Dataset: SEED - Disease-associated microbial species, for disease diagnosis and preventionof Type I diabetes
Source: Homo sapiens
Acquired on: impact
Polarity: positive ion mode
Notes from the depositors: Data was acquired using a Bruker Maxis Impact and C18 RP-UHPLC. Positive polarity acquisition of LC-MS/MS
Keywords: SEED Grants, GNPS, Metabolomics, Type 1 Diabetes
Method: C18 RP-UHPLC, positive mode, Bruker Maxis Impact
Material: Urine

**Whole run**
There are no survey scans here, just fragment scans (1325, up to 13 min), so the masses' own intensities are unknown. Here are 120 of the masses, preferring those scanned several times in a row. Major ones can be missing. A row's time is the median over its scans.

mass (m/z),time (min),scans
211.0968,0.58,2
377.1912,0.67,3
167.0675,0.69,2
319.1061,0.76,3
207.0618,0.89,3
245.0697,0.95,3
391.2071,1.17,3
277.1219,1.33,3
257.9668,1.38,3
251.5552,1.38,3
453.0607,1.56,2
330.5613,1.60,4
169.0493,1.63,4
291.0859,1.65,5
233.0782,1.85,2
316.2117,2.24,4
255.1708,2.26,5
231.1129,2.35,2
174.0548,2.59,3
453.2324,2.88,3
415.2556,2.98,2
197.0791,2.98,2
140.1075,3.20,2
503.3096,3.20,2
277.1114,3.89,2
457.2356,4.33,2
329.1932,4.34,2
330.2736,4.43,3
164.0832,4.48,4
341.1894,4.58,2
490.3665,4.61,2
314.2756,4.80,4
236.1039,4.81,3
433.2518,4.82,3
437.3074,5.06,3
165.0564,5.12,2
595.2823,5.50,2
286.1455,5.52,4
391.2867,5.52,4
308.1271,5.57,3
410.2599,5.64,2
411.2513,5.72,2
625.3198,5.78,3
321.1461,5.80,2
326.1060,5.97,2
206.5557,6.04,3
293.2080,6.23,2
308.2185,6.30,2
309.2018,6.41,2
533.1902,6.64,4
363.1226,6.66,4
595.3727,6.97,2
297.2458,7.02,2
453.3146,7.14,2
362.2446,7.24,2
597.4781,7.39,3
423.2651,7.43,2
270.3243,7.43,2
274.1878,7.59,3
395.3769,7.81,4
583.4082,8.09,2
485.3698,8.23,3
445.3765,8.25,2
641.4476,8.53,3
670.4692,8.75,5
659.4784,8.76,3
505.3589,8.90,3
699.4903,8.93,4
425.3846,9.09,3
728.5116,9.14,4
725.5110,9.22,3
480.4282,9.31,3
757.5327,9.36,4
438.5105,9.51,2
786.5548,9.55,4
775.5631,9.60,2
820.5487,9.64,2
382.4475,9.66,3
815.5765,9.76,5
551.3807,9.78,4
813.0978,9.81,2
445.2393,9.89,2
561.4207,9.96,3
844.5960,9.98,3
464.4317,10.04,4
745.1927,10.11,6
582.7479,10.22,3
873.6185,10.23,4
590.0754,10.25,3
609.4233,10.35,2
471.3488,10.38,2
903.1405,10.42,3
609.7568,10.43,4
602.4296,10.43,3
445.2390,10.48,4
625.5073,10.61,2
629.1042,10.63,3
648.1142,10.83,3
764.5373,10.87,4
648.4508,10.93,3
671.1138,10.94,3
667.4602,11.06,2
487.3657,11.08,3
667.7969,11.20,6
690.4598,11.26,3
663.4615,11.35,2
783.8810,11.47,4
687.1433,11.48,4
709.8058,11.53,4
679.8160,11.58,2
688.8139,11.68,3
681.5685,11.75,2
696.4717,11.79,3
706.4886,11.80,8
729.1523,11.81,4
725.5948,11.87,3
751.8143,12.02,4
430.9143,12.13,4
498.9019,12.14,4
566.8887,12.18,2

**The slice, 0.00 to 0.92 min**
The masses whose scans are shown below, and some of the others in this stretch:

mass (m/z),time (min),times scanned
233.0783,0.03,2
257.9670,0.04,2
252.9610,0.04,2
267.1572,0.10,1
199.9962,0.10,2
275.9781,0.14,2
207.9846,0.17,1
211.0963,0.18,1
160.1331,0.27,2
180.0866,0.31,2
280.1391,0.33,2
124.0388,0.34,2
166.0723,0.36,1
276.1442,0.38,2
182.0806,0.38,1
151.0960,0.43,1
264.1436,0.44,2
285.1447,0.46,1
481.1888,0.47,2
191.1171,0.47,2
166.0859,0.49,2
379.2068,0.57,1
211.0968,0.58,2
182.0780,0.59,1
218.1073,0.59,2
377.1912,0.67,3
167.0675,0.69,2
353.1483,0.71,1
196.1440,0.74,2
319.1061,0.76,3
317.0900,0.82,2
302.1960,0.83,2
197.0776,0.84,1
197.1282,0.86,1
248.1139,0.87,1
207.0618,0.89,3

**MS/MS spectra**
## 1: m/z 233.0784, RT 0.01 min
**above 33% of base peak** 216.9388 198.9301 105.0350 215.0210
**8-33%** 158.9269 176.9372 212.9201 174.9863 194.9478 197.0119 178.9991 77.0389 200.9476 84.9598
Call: Reads as inorganic or metal-containing ion. This scan alone may not settle the call.

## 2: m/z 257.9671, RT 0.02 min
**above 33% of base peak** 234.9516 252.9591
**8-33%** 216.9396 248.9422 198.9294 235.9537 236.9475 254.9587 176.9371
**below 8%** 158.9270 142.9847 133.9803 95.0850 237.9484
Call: Reads as inorganic or metal-containing ion.

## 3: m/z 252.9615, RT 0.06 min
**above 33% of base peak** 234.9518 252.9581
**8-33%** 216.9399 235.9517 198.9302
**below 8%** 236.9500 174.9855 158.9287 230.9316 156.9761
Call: Reads as inorganic or metal-containing ion.

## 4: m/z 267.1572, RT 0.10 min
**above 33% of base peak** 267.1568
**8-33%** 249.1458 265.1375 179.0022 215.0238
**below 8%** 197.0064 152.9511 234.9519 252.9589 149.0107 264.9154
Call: Best ion formula, uncertain: C13H24NaO4+. This scan alone may not settle the call.

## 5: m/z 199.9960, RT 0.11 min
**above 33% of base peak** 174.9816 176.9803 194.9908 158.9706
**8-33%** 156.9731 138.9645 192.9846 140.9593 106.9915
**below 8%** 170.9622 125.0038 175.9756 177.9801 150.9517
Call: Reads as inorganic or metal-containing ion.

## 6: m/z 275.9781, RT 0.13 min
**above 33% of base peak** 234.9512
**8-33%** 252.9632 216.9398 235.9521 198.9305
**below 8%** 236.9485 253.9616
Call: Reads as inorganic or metal-containing ion.

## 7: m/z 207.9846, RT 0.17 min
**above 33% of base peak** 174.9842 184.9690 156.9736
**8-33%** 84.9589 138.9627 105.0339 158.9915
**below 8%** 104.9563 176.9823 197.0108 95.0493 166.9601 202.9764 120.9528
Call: Reads as inorganic or metal-containing ion.

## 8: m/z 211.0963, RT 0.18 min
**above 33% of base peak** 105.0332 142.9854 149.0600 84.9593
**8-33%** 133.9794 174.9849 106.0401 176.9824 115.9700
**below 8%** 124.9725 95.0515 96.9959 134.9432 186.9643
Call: [M+H]+ of C11H14O4, probably 2-(2-Hydroxyethoxy)ethyl benzoate, O=C(OCCOCCO)c1ccccc1.
Possible structures for C11H14O4 [M+H]+ (probability): 0.71 2-(2-Hydroxyethoxy)ethyl benzoate, O=C(OCCOCCO)c1ccccc1; 0.29 other
Assigned peaks: 105.0332 C7H5O+ benzoyl; 149.0600 C9H9O2+ (piece *CCOC(=O)c1ccccc1)

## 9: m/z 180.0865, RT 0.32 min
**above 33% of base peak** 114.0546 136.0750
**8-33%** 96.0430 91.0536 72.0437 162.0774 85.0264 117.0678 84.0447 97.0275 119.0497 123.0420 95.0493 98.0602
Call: Ion C6H14NO5+, likely [M+H]+ of C6H13NO5; structure open.
Possible structures for C6H13NO5 [M+H]+ (probability): 0.17 Glucosamine, NC1C(O)OC(CO)C(O)C1O; 0.14 2-amino-3,4,5,6-tetrahydroxyhexanal, NC(C=O)C(O)C(O)C(O)CO; 0.11 1-amino-3,4,5,6-tetrahydroxyhexan-2-one, NCC(=O)C(O)C(O)C(O)CO; 0.58 other
Assigned peaks: 72.0437 C3H6NO+; 84.0447 C4H6NO+; 96.0430 C5H6NO+; 97.0275 C5H5O2+; 98.0602 C5H8NO+; 114.0546 C5H8NO2+; 162.0774 C6H12NO4+

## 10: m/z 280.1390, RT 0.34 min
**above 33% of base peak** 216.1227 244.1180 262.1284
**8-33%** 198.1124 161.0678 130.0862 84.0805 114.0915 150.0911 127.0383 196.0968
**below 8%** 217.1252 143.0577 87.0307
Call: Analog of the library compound (CC(C)(C)C(N)C(=O)OCC(=O)C(O)C(O)C(O)CO); mass difference -14.0157, -CH2. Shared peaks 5, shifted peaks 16. Formula C11H21NO7, [M+H]+. The formula is firmer than the structure.
Assigned peaks: 84.0805 C5H10N+; 114.0915 C6H12NO+; 130.0862 C6H12NO2+; 150.0911 C9H12NO+; 196.0968 C10H14NO3+; 198.1124 C10H16NO3+; 216.1227 C10H18NO4+; 244.1180 C11H18NO5+; 262.1284 C11H20NO6+

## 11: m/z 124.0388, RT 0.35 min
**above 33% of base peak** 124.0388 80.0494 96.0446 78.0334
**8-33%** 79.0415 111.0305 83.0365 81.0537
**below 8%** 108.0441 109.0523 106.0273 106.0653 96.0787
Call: [M+H]+ of C6H5NO2, probably nicotinic acid, O=C(O)c1cccnc1.
Possible structures for C6H5NO2 [M+H]+ (probability): 0.88 nicotinic acid, O=C(O)c1cccnc1; 0.12 other
Assigned peaks: 78.0334 C5H4N+; 80.0494 C5H6N+; 96.0446 C5H6NO+; 124.0388 precursor

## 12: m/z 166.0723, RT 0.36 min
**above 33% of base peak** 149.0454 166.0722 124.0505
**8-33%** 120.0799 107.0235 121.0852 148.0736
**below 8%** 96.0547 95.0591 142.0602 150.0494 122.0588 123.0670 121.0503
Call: Ion C6H8N5O+, likely [M+H]+ of C6H7N5O; structure open.
Possible structures for C6H7N5O [M+H]+ (probability): 0.14 7-MeG, Cn1cnc2nc(N)nc(O)c21; 0.05 9-Methylguanine, Cn1cnc2c(O)nc(N)nc21; 0.04 1-Methylguanine, Cn1c(N)nc2nc[nH]c2c1=O; 0.77 other
Assigned peaks: 95.0591 C5H7N2+; 96.0547 C4H6N3+; 107.0235 C5H3N2O+; 121.0503 C5H5N4+; 123.0670 C5H7N4+; 124.0505 C5H6N3O+; 149.0454 C6H5N4O+; 166.0722 precursor

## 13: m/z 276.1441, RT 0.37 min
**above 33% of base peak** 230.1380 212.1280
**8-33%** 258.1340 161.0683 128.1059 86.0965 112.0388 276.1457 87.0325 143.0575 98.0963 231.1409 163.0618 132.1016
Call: Ion formula C12H22NO6+; adduct and structure open.
Assigned peaks: 86.0965 C5H12N+; 98.0963 C6H12N+; 112.0388 C5H6NO2+; 128.1059 C7H14NO+; 132.1016 C6H14NO2+; 163.0618 C6H11O5+; 212.1280 C11H18NO3+; 230.1380 C11H20NO4+; 258.1340 C12H20NO5+; 276.1457 precursor

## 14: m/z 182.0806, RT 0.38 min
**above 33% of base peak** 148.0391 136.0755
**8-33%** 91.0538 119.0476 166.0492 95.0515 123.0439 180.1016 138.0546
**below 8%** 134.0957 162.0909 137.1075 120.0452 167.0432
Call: C9H11NO3, seen as [M+H]+; assigned to Tyrosine, NC(Cc1ccc(O)cc1)C(=O)O.
Possible structures for C9H11NO3 [M+H]+ (probability): 0.93 Tyrosine, NC(Cc1ccc(O)cc1)C(=O)O; 0.07 other
Assigned peaks: 91.0538 C7H7+ benzyl/tropylium; 119.0476 C8H7O+; 120.0452 C7H6NO+; 123.0439 C7H7O2+; 136.0755 C8H10NO+ tyrosine immonium; 138.0546 C7H8NO2+; 148.0391 C8H6NO2+; 166.0492 C8H8NO3+

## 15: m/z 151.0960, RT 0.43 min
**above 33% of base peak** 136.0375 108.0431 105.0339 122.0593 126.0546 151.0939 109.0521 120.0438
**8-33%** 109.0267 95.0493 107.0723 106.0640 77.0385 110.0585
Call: Best ion formula, uncertain: C6H15O4+. This scan alone may not settle the call.

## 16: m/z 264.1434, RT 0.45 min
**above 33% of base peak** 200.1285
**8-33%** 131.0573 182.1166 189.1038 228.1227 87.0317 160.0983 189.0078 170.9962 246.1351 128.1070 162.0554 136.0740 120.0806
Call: Ion C11H22NO6+, likely [M+H]+ of C11H21NO6; structure open.
Possible structures for C11H21NO6 [M+H]+ (probability): 0.19 CC(C)CC(NCC(=O)C(O)C(O)CO)C(=O)O; 0.16 CC(C)CC(NCC1(O)OCC(O)C1O)C(=O)O (in silico); 0.65 other
Assigned peaks: 120.0806 C8H10N+; 128.1070 C7H14NO+; 160.0983 C7H14NO3+; 162.0554 C9H8NO2+; 182.1166 C10H16NO2+; 200.1285 C10H18NO3+; 228.1227 C11H18NO4+; 246.1351 C11H20NO5+

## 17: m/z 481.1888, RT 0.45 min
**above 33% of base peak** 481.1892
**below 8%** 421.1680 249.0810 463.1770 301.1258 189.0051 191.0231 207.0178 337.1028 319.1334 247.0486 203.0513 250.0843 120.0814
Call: Precursor loses H2O to 463.1770, C2H4O2 to 421.1680, C6H10O5 to 319.1334, C6H12O6 to 301.1258.

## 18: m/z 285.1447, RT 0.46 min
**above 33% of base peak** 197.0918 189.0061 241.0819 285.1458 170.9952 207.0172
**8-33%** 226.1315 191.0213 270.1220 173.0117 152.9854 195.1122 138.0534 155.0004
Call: [M+H]+ of C13H20N2O5, probably Palythene, CC=CNC1=C(OC)C(=NCC(=O)O)CC(O)(CO)C1.
Possible structures for C13H20N2O5 [M+H]+ (probability): 0.79 Palythene, CC=CNC1=C(OC)C(=NCC(=O)O)CC(O)(CO)C1; 0.21 other
Assigned peaks: 138.0534 C7H8NO2+; 195.1122 C10H15N2O2+; 197.0918 C9H13N2O3+; 241.0819 C10H13N2O5+; 285.1458 precursor

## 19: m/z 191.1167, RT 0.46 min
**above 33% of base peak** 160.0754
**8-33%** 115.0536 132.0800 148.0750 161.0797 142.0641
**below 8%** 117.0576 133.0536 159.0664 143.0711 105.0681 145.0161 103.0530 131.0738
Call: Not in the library, but it fragments like N-Acetylserotonin (CC(=O)NCCc1c[nH]c2ccc(O)cc12) offset by -27.9949 = -CO. 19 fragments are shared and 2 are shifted. Likely C11H14N2O, observed as [M+H]+. The scaffold is a hypothesis.
Assigned peaks: 103.0530 C8H7+; 105.0681 C8H9+; 115.0536 C9H7+; 132.0800 C9H10N+; 142.0641 C10H8N+; 160.0754 C10H10NO+

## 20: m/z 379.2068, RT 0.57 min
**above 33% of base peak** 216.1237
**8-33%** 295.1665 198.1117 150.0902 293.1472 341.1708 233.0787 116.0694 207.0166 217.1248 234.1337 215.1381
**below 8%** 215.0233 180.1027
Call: Ion C16H31N2O8+, likely [M+H]+ of C16H30N2O8; structure open.
Possible structures for C16H30N2O8 [M+H]+ (probability): 0.10 CC(C)C(NC(=O)C(NCC(=O)C(O)C(O)C(O)CO)C(C)C)C(=O)O (in silico); 0.04 CC(C)C(NC(=O)C(NCC1(O)OCC(O)C(O)C1O)C(C)C)C(=O)O (in silico); 0.86 other
Assigned peaks: 116.0694 C5H10NO2+; 150.0902 C9H12NO+; 180.1027 C10H14NO2+; 198.1117 C10H16NO3+; 215.1381 C10H19N2O3+; 216.1237 C10H18NO4+; 234.1337 C10H20NO5+; 295.1665 C15H23N2O4+

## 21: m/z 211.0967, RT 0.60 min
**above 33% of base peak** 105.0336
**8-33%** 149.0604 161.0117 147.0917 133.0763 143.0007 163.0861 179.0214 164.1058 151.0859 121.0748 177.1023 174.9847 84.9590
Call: Best ion formula, uncertain: C11H15O4+. Much of the strong signal is not assigned to this ion.

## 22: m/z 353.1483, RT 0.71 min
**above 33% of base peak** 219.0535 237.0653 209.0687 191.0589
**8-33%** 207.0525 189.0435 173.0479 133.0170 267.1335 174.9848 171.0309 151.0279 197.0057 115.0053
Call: Formula candidates: C15H21N4O6+ 0.19.

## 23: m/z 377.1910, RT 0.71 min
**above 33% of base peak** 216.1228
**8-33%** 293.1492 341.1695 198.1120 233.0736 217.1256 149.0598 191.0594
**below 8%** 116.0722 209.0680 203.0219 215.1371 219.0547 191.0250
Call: Ion C16H29N2O8+, likely [M+H]+ of C16H28N2O8; structure open.
Possible structures for C16H28N2O8 [M+H]+ (probability): 0.14 CC(C)C(NCC(=O)C(O)C(O)C(O)CO)C(=O)N1CCCC1C(=O)O (in silico); 0.86 other
Assigned peaks: 116.0722 C5H10NO2+; 149.0598 C9H9O2+; 191.0594 C13H7N2+; 198.1120 C10H16NO3+; 209.0680 C7H13O7+; 215.1371 C10H19N2O3+; 216.1228 C10H18NO4+; 293.1492 C15H21N2O4+; 341.1695 C16H25N2O6+

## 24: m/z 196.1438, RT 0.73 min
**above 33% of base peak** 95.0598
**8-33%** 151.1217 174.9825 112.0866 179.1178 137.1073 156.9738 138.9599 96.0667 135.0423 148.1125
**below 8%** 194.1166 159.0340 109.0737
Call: Ion C10H18N3O+, likely [M+H]+ of C10H17N3O; structure open.
Assigned peaks: 95.0598 C5H7N2+; 112.0866 C5H10N3+; 137.1073 C8H13N2+; 151.1217 C9H15N2+; 179.1178 C10H15N2O+

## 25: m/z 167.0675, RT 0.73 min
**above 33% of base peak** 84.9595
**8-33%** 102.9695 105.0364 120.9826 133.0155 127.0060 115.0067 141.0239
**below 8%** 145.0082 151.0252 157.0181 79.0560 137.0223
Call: Reads as inorganic or metal-containing ion.

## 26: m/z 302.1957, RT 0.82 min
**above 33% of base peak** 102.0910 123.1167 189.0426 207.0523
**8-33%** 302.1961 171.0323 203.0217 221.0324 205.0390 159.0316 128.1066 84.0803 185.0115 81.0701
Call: Best ion formula, uncertain: C15H28NO5+. This scan alone may not settle the call.
Assigned peaks: 81.0701 C6H9+; 84.0803 C5H10N+; 102.0910 C5H12NO+; 123.1167 C9H15+; 128.1066 C7H14NO+; 302.1961 precursor

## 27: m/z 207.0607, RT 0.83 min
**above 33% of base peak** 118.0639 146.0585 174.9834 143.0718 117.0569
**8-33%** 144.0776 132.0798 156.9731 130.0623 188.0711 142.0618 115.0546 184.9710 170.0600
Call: Probably not a sample metabolite as such: calcium adduct ion, CaC6H17NO2S+.

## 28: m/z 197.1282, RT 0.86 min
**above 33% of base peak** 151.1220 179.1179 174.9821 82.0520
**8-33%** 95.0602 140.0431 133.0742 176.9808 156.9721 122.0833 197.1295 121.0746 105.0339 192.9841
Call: Ion C10H17N2O2+, likely [M+H]+ of C10H16N2O2; structure open.
Possible structures for C10H16N2O2 [M+H]+ (probability): 0.15 7-(1H-imidazol-2-yl)heptanoic acid, O=C(O)CCCCCCc1ncc[nH]1; 0.08 7-(1H-imidazol-5-yl)heptanoic acid, O=C(O)CCCCCCc1cnc[nH]1; 0.77 other
Assigned peaks: 95.0602 C5H7N2+; 105.0339 C7H5O+; 121.0746 C7H9N2+; 151.1220 C9H15N2+; 179.1179 C10H15N2O+; 197.1295 precursor

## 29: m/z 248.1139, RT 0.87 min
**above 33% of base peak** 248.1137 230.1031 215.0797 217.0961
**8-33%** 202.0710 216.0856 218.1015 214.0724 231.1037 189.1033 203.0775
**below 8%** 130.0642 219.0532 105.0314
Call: Ion C11H14N5O2+, likely [M+H]+ of C11H13N5O2; structure open.
Possible structures for C11H13N5O2 [M+H]+ (probability): 0.17 CC(CO)c1cn2c3nc[nH]c3c(=O)n(C)c2n1 (in silico); 0.83 other
Assigned peaks: 130.0642 C9H8N+; 202.0710 C9H8N5O+; 214.0724 C10H8N5O+; 230.1031 C11H12N5O+; 248.1137 precursor

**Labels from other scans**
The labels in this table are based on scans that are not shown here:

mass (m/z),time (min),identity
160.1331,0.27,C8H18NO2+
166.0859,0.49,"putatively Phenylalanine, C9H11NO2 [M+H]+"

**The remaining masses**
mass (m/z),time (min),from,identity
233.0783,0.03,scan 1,probably an inorganic or metal-containing ion
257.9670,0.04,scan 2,probably an inorganic or metal-containing ion
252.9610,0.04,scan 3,probably an inorganic or metal-containing ion
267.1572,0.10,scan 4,tentatively C13H24NaO4+
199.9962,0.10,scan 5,probably an inorganic or metal-containing ion
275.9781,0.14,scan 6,probably an inorganic or metal-containing ion
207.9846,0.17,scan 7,probably an inorganic or metal-containing ion
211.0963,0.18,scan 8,"likely 2-(2-Hydroxyethoxy)ethyl benzoate, C11H14O4 [M+H]+, usually a lab contaminant"
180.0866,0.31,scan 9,probably C6H13NO5 [M+H]+
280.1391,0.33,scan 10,probably C11H21NO7 [M+H]+
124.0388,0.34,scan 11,"likely nicotinic acid, C6H5NO2 [M+H]+"
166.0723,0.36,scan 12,probably C6H7N5O [M+H]+
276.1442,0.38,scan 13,C12H22NO6+
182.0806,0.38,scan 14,"Tyrosine, C9H11NO3 [M+H]+"
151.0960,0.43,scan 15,tentatively C6H15O4+
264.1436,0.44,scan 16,probably C11H21NO6 [M+H]+
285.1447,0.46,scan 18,"likely Palythene, C13H20N2O5 [M+H]+"
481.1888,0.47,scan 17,unknown
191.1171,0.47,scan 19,probably C11H14N2O [M+H]+
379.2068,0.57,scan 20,probably C16H30N2O8 [M+H]+
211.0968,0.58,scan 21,tentatively C11H15O4+ (the spectrum may be mixed)
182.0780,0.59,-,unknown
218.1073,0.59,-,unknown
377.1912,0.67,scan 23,probably C16H28N2O8 [M+H]+
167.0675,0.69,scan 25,probably an inorganic or metal-containing ion
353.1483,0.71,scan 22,unknown
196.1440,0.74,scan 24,probably C10H17N3O [M+H]+
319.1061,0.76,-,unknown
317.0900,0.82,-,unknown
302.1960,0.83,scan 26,tentatively C15H28NO5+
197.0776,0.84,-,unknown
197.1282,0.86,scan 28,probably C10H16N2O2 [M+H]+
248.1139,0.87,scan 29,probably C11H13N5O2 [M+H]+
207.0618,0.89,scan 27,probably a calcium adduct ion